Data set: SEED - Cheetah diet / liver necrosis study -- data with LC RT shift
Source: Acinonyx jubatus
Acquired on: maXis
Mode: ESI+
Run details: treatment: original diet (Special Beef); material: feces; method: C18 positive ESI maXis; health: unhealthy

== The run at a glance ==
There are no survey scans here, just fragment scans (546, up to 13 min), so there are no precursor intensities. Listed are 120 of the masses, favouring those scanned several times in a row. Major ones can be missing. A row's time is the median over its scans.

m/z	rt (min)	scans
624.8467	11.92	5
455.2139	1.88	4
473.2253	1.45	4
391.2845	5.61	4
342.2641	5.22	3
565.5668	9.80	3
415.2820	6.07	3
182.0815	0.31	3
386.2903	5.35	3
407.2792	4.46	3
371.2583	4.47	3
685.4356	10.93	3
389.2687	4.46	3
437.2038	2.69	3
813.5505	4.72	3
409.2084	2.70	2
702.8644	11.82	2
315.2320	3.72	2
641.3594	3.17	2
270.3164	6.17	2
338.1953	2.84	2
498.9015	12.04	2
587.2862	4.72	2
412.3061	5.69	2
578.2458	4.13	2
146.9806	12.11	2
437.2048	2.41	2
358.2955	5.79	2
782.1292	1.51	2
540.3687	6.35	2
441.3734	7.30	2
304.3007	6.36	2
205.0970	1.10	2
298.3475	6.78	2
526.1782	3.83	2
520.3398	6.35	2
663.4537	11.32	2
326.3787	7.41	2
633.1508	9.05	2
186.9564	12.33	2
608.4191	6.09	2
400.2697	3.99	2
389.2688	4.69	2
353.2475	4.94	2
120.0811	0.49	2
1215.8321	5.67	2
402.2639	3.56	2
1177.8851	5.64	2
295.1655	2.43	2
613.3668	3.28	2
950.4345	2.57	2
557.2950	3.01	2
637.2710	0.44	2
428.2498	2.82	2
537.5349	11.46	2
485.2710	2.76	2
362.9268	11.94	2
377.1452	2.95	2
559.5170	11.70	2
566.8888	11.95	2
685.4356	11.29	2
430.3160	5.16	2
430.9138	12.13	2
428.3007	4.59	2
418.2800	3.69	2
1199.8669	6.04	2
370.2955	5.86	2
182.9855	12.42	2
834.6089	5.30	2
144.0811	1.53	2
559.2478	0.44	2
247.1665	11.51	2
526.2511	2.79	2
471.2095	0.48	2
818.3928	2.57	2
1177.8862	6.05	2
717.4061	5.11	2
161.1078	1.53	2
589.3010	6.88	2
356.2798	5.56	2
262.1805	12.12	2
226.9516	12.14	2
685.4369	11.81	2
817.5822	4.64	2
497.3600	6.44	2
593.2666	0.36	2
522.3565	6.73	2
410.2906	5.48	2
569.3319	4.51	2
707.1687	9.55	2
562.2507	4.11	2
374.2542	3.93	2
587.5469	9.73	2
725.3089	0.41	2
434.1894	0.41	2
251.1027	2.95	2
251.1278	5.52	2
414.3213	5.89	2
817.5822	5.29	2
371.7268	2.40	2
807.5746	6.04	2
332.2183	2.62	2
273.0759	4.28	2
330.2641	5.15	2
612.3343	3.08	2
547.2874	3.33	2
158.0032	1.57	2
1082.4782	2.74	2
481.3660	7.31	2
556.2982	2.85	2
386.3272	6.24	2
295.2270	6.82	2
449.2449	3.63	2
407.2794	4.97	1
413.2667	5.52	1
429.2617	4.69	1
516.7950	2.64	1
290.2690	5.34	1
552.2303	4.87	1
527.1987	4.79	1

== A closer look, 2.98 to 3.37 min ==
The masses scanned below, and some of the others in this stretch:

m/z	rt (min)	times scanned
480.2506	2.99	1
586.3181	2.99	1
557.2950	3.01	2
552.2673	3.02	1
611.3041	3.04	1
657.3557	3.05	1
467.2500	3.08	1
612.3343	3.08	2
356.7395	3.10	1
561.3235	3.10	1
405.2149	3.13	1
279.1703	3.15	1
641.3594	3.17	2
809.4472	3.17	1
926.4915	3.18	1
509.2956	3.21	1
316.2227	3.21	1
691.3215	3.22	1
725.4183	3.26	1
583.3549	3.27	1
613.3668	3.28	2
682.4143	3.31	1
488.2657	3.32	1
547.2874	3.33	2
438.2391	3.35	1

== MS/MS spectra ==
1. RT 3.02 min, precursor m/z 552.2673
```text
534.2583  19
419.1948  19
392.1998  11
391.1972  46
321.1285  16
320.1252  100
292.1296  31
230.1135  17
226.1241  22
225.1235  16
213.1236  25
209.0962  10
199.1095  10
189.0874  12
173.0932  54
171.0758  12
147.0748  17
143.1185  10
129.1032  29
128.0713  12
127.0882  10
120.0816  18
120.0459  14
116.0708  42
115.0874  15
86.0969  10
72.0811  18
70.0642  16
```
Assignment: Mass differences fit H2O to 534.2583. By mass alone: 143.1185 C7H15N2O+, 128.0713 C6H10NO2+, 116.0708 C5H10NO2+, 115.0874 C5H11N2O+, 86.0969 C5H12N+, 72.0811 C4H10N+.

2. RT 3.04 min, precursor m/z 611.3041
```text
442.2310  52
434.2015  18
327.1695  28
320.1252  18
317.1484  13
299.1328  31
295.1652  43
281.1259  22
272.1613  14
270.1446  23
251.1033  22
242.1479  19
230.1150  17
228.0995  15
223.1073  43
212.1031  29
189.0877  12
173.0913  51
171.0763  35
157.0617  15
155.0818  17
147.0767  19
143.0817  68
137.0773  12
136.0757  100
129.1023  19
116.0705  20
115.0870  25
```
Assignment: Likely formula C27H42N6O10 ([M+H]+, ion C27H43N6O10+). (p = 0.87).
Fragment ions:
  115.0870: C5H11N2O+
  116.0705: C5H10NO2+
  129.1023: C6H13N2O+
  136.0757: C8H10NO+
  143.0817: C6H11N2O2+
  147.0767: C5H11N2O3+
  155.0818: C7H11N2O2+
  157.0617: C6H9N2O3+
  171.0763: C7H11N2O3+
  189.0877: C7H13N2O4+
  212.1031: C9H14N3O3+
  223.1073: C11H15N2O3+
  228.0995: C11H16O5+•
  251.1033: C12H15N2O4+
  270.1446: C12H20N3O4+
  272.1613: C12H22N3O4+
  281.1259: C12H17N4O4+
  295.1652: C15H23N2O4+
  320.1252: C15H18N3O5+
  442.2310: C19H32N5O7+

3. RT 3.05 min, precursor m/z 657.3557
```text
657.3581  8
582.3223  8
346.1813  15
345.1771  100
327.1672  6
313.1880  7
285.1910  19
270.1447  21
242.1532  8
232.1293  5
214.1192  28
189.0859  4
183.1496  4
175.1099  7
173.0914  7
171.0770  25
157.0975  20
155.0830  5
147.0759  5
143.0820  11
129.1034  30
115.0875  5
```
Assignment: Ion formula probably C28H49N8O10+. (p = 0.66).
Fragment ions:
  115.0875: C5H11N2O+
  129.1034: C6H13N2O+
  143.0820: C6H11N2O2+
  147.0759: C5H11N2O3+
  157.0975: C7H13N2O2+
  171.0770: C7H11N2O3+
  183.1496: C10H19N2O+
  214.1192: C9H16N3O3+
  232.1293: C9H18N3O4+
  270.1447: C12H20N3O4+
  285.1910: C11H23N7O2+•
  657.3581: C28H49N8O10+ (precursor)

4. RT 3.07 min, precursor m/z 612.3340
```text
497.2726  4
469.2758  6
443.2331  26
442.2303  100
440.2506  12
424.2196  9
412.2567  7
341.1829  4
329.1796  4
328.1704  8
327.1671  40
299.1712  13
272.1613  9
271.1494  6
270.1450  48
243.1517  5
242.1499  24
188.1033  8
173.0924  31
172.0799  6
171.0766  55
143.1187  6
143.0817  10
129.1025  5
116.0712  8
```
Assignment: Ion formula probably C27H46N7O9+. (p = 0.69).
Fragment ions:
  116.0712: C5H10NO2+
  129.1025: C6H13N2O+
  143.0817: C6H11N2O2+
  143.1187: C7H15N2O+
  171.0766: C7H11N2O3+
  173.0924: C7H13N2O3+
  188.1033: C7H14N3O3+
  242.1499: C11H20N3O3+
  270.1450: C12H20N3O4+
  272.1613: C12H22N3O4+
  327.1671: C14H23N4O5+
  329.1796: C9H25N6O7+
  341.1829: C15H25N4O5+
  412.2567: C19H34N5O5+
  424.2196: C19H30N5O6+
  440.2506: C20H34N5O6+
  442.2303: C19H32N5O7+
  497.2726: C22H37N6O7+

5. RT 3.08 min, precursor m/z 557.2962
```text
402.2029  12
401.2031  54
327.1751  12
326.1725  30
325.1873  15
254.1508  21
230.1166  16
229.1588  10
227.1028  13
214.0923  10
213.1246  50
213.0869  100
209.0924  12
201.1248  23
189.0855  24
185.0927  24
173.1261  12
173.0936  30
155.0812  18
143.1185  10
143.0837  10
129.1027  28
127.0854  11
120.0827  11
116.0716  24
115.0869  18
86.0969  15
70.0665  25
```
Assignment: By mass alone: 143.1185 C7H15N2O+, 129.1027 C6H13N2O+, 115.0869 C5H11N2O+, 86.0969 C5H12N+.

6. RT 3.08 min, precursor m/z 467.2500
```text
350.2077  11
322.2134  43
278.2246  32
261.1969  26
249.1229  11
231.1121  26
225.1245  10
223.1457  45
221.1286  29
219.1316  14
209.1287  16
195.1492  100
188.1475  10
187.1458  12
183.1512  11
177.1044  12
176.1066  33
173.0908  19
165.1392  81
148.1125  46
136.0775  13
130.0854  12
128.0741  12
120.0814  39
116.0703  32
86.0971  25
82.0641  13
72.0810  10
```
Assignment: Likely formula C22H34N4O7 ([M+H]+, ion C22H35N4O7+). (p = 0.87).
Possible structures for C22H34N4O7 [M+H]+ (probability):
  11% CC(C)CC(NC(=O)C(NC(=O)C(N)Cc1ccccc1)C(C)O)C(=O)NC(CO)C(=O)O (in silico)
  4% CCC(C)C(NC(=O)C(NC(=O)C(N)Cc1ccccc1)C(C)O)C(=O)NC(CO)C(=O)O (in silico)
  85% not listed
Fragment ions:
  72.0810: C4H10N+
  86.0971: C5H12N+
  116.0703: C5H10NO2+
  120.0814: C8H10N+
  148.1125: C10H14N+
  165.1392: C10H17N2+
  176.1066: C11H14NO+
  195.1492: C11H19N2O+
  209.1287: C11H17N2O2+
  221.1286: C12H17N2O2+
  225.1245: C11H17N2O3+
  261.1969: C16H25N2O+
  278.2246: C18H30O2+•
  322.2134: C17H28N3O3+
  350.2077: C18H28N3O4+

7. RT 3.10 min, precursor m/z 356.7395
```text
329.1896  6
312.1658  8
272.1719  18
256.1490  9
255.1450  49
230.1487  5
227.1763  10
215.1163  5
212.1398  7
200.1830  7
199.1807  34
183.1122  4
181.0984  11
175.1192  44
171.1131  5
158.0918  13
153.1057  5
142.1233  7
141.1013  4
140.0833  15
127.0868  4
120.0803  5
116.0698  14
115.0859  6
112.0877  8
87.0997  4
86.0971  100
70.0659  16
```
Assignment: By mass alone: 142.1233 C8H16NO+, 86.0971 C5H12N+.

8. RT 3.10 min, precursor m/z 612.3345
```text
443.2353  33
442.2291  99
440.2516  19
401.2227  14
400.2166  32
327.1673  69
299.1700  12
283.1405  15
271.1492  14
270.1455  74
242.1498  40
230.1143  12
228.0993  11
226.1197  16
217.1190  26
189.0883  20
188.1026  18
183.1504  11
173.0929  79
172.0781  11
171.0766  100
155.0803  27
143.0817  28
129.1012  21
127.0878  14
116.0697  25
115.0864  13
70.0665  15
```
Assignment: Ion formula probably C27H46N7O9+. This ion alone may not settle the call. (p = 0.80).
Fragment ions:
  115.0864: C5H11N2O+
  127.0878: C6H11N2O+
  143.0817: C6H11N2O2+
  155.0803: C5H9N5O+•
  171.0766: C7H11N2O3+
  173.0929: C7H13N2O3+
  183.1504: C10H19N2O+
  188.1026: C7H14N3O3+
  217.1190: C9H17N2O4+
  226.1197: C10H16N3O3+
  230.1143: C9H16N3O4+
  242.1498: C11H20N3O3+
  270.1455: C12H20N3O4+
  283.1405: C12H19N4O4+
  299.1700: C12H27O8+
  327.1673: C14H23N4O5+
  400.2166: C12H30N7O8+
  440.2516: C20H34N5O6+
  442.2291: C19H32N5O7+

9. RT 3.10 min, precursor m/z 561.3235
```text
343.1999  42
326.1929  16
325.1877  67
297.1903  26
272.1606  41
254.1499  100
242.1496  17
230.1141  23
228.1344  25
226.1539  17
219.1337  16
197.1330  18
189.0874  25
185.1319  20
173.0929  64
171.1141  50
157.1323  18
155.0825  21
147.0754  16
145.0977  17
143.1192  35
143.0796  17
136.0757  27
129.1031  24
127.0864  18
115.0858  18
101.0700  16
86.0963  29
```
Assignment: Ion formula probably C24H45N6O9+. (p = 0.69).
Fragment ions:
  86.0963: C5H12N+
  127.0864: C6H11N2O+
  129.1031: C6H13N2O+
  136.0757: C8H10NO+
  145.0977: C6H13N2O2+
  155.0825: C7H11N2O2+
  171.1141: C8H15N2O2+
  173.0929: C7H13N2O3+
  189.0874: C7H13N2O4+
  197.1330: C15H17+
  219.1337: C9H19N2O4+
  226.1539: C9H18N6O+•
  228.1344: C10H18N3O3+
  230.1141: C9H16N3O4+
  242.1496: C11H20N3O3+
  254.1499: C12H20N3O3+
  272.1606: C12H22N3O4+
  325.1877: C15H25N4O4+
  343.1999: C17H29NO6+•

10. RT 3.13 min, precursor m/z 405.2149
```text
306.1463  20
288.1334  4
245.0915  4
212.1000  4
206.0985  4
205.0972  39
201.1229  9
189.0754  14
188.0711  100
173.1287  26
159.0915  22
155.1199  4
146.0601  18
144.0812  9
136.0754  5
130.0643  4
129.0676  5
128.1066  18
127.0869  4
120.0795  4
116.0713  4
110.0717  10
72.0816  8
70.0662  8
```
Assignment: Likely CC(C)C(N)C(=O)NC(C(=O)NC(Cc1c[nH]c2ccccc12)C(=O)O)C(C)O or a close isomer (C20H28N4O5, [M+H]+). (p = 0.73).
Fragment ions:
  70.0662: C4H8N+
  72.0816: C4H10N+
  110.0717: C5H8N3+
  116.0713: C5H10NO2+
  127.0869: C6H11N2O+
  128.1066: C7H14NO+
  136.0754: C8H10NO+
  144.0812: C10H10N+
  146.0601: C9H8NO+
  159.0915: C10H11N2+
  173.1287: C8H17N2O2+
  188.0711: C11H10NO2+
  201.1229: C9H17N2O3+
  205.0972: C11H13N2O2+
  306.1463: C15H20N3O4+ (C5H9NO lost)

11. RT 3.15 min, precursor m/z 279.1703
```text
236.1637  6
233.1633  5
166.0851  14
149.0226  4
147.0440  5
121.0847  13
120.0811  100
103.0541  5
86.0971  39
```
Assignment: Tentatively H-Phe-Leu-OH, CC(C)CC(NC(=O)C(N)Cc1ccccc1)C(=O)O or a related isomer (C15H22N2O3, [M+H]+). (p = 0.54). Likely class: Carboxylic acids and derivatives.
Fragment ions:
  86.0971: C5H12N+
  103.0541: C8H7+
  120.0811: C8H10N+
  147.0440: C9H7O2+

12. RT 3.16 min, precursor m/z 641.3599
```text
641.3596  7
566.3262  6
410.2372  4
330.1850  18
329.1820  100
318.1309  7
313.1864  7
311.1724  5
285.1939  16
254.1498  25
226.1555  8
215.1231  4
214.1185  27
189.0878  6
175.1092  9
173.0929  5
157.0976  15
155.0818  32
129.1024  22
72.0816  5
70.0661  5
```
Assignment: Tentatively CC(C)C(NC(=O)CN)C(=O)NCC(=O)NC(C(=O)N1CCCC1C(=O)NCC(=O)NC(C(=O)NCC(=O)O)C(C)C)C(C)C or a related isomer (C28H48N8O9, [M+H]+). (p = 0.59).
Fragment ions:
  70.0661: C4H8N+
  72.0816: C4H10N+
  129.1024: C6H13N2O+
  155.0818: C7H11N2O2+
  157.0976: C7H13N2O2+
  173.0929: C7H13N2O3+
  214.1185: C9H16N3O3+
  226.1555: C11H20N3O2+
  254.1498: C12H20N3O3+
  313.1864: C13H29O8+
  410.2372: C14H32N7O7+
  641.3596: C28H49N8O9+ (precursor)

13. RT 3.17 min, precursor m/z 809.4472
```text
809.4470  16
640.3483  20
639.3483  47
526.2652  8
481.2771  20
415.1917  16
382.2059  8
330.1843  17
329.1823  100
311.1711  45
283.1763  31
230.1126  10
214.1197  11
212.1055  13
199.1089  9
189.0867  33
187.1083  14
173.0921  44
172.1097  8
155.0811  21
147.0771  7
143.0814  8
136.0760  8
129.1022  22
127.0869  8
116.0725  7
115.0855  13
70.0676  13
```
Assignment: By mass alone: 173.0921 C7H13N2O3+, 147.0771 C5H11N2O3+, 143.0814 C6H11N2O2+, 136.0760 C8H10NO+, 129.1022 C6H13N2O+, 127.0869 C6H11N2O+.

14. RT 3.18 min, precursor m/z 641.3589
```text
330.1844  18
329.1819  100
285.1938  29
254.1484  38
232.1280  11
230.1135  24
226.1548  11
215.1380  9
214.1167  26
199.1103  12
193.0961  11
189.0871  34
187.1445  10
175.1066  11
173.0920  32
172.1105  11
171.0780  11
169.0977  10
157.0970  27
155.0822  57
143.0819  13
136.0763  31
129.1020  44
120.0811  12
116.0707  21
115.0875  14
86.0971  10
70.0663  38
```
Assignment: Tentatively CC(C)C(NC(=O)CN)C(=O)NCC(=O)NC(C(=O)N1CCCC1C(=O)NCC(=O)NC(C(=O)NCC(=O)O)C(C)C)C(C)C or a related isomer (C28H48N8O9, [M+H]+). A better scan would help confirm this. (p = 0.52).
Fragment ions:
  86.0971: C5H12N+
  115.0875: C5H11N2O+
  116.0707: C5H10NO2+
  120.0811: C8H10N+
  129.1020: C6H13N2O+
  136.0763: C8H10NO+
  143.0819: C6H11N2O2+
  155.0822: C7H11N2O2+
  157.0970: C7H13N2O2+
  169.0977: C8H13N2O2+
  173.0920: C7H13N2O3+
  187.1445: C9H19N2O2+
  189.0871: C7H13N2O4+
  193.0961: C8H11N5O+•
  199.1103: C12H13N3+•
  226.1548: C11H20N3O2+
  230.1135: C9H16N3O4+

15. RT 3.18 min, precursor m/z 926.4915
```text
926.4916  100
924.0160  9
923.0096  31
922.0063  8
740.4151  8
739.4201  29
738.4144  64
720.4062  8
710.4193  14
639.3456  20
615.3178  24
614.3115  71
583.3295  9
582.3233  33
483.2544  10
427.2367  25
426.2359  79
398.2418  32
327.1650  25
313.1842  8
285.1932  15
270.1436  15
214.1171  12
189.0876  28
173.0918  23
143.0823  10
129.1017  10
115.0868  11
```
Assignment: By mass alone: 173.0918 C7H13N2O3+, 143.0823 C6H11N2O2+, 115.0868 C5H11N2O+.

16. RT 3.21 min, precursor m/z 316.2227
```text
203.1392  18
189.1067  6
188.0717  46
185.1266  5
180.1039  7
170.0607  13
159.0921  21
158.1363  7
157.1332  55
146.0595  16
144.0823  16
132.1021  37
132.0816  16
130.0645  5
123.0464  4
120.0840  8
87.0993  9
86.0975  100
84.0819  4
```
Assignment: Ion formula probably C15H30N3O4+. A better scan would help confirm this. (p = 0.69).
Fragment ions:
  84.0819: C5H10N+
  86.0975: C5H12N+
  130.0645: C9H8N+
  132.0816: C9H10N+
  132.1021: C6H14NO2+
  146.0595: C9H8NO+
  157.1332: C8H17N2O+
  159.0921: C10H11N2+
  170.0607: C11H8NO+
  203.1392: C9H19N2O3+

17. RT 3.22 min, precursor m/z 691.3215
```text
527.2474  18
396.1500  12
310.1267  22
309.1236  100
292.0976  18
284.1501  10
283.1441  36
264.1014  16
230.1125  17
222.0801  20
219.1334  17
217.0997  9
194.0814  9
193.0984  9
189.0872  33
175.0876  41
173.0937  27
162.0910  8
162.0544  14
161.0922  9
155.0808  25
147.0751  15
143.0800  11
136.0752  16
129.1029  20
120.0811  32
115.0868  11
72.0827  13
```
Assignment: Ion formula probably C33H47N4O12+. A better scan would help confirm this. (p = 0.61).
Fragment ions:
  115.0868: C5H11N2O+
  120.0811: C8H10N+
  129.1029: C6H13N2O+
  136.0752: C8H10NO+
  161.0922: C6H13N2O3+
  162.0910: C10H12NO+
  175.0876: C10H11N2O+
  189.0872: C7H13N2O4+
  193.0984: C10H13N2O2+
  194.0814: C10H12NO3+
  222.0801: C14H10N2O+•
  264.1014: C15H12N4O+•
  283.1441: C17H19N2O2+
  292.0976: C18H14NO3+
  309.1236: C18H17N2O3+
  396.1500: C15H26NO11+
  527.2474: C24H37N3O10+•

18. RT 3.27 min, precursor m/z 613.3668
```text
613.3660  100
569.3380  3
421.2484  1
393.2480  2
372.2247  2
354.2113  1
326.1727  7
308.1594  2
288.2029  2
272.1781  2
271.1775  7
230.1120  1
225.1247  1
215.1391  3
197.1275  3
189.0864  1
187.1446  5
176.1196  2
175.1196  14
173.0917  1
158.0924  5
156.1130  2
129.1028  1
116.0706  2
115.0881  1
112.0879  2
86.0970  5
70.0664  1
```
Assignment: Likely formula C27H48N8O8 ([M+H]+, ion C27H49N8O8+). (p = 0.94).
Fragment ions:
  86.0970: C5H12N+
  112.0879: C5H10N3+
  116.0706: C5H10NO2+
  129.1028: C6H13N2O+
  156.1130: C7H14N3O+
  158.0924: C6H12N3O2+
  173.0917: C7H13N2O3+
  175.1196: C6H15N4O2+
  187.1446: C9H19N2O2+
  197.1275: C8H15N5O+•
  215.1391: C10H19N2O3+
  225.1247: C11H17N2O3+
  271.1775: C12H23N4O3+
  288.2029: C12H26N5O3+
  354.2113: C11H28N7O6+
  372.2247: C16H30N5O5+
  613.3660: C27H49N8O8+ (precursor)

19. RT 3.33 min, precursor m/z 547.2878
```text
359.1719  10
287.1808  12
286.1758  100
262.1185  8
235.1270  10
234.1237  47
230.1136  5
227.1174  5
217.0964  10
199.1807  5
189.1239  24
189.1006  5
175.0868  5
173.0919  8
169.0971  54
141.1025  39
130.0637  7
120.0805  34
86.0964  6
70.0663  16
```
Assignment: Likely formula C26H38N6O7 ([M+H]+, ion C26H39N6O7+). (p = 0.98). Likely class: Polypeptides.
Possible structures for C26H38N6O7 [M+H]+ (probability):
  23% CC(NC(=O)C1CCCN1C(=O)C(Cc1ccccc1)NC(=O)C(N)CC(N)=O)C(=O)NC(C(=O)O)C(C)C (in silico)
  77% not listed
Fragment ions:
  86.0964: C5H12N+
  120.0805: C8H10N+
  141.1025: C7H13N2O+
  169.0971: C8H13N2O2+
  173.0919: C7H13N2O3+
  175.0868: C10H11N2O+
  189.1239: C8H17N2O3+
  199.1807: C11H23N2O+
  217.0964: C10H11N5O+•
  230.1136: C9H16N3O4+
  234.1237: C12H16N3O2+
  262.1185: C13H16N3O3+
  359.1719: C18H23N4O4+

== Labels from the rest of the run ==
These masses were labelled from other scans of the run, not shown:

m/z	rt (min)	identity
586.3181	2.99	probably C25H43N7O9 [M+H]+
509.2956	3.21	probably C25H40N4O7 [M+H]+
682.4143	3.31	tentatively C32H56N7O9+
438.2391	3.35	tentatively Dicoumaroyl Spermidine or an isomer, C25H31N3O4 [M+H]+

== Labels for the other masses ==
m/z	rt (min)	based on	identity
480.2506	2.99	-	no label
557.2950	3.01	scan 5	no label
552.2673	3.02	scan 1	no label
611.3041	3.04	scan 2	probably C27H42N6O10 [M+H]+
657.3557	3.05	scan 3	tentatively C28H49N8O10+
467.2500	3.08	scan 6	probably C22H34N4O7 [M+H]+
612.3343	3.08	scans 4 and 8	tentatively C27H46N7O9+
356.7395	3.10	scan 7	no label
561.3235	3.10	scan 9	tentatively C24H45N6O9+
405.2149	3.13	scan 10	likely CC(C)C(N)C(=O)NC(C(=O)NC(Cc1c[nH]c2ccccc12)C(=O)O)C(C)O or an isomer, C20H28N4O5 [M+H]+
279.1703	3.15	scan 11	tentatively H-Phe-Leu-OH or an isomer, C15H22N2O3 [M+H]+
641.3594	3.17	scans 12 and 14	tentatively CC(C)C(NC(=O)CN)C(=O)NCC(=O)NC(C(=O)N1CCCC1C(=O)NCC(=O)NC(C(=O)NCC(=O)O)C(C)C)C(C)C or an isomer, C28H48N8O9 [M+H]+
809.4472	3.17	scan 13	no label
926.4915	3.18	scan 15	no label
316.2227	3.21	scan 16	tentatively C15H30N3O4+
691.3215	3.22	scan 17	tentatively C33H47N4O12+
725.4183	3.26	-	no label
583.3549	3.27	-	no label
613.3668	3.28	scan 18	probably C27H48N8O8 [M+H]+
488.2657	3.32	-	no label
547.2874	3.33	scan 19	probably C26H38N6O7 [M+H]+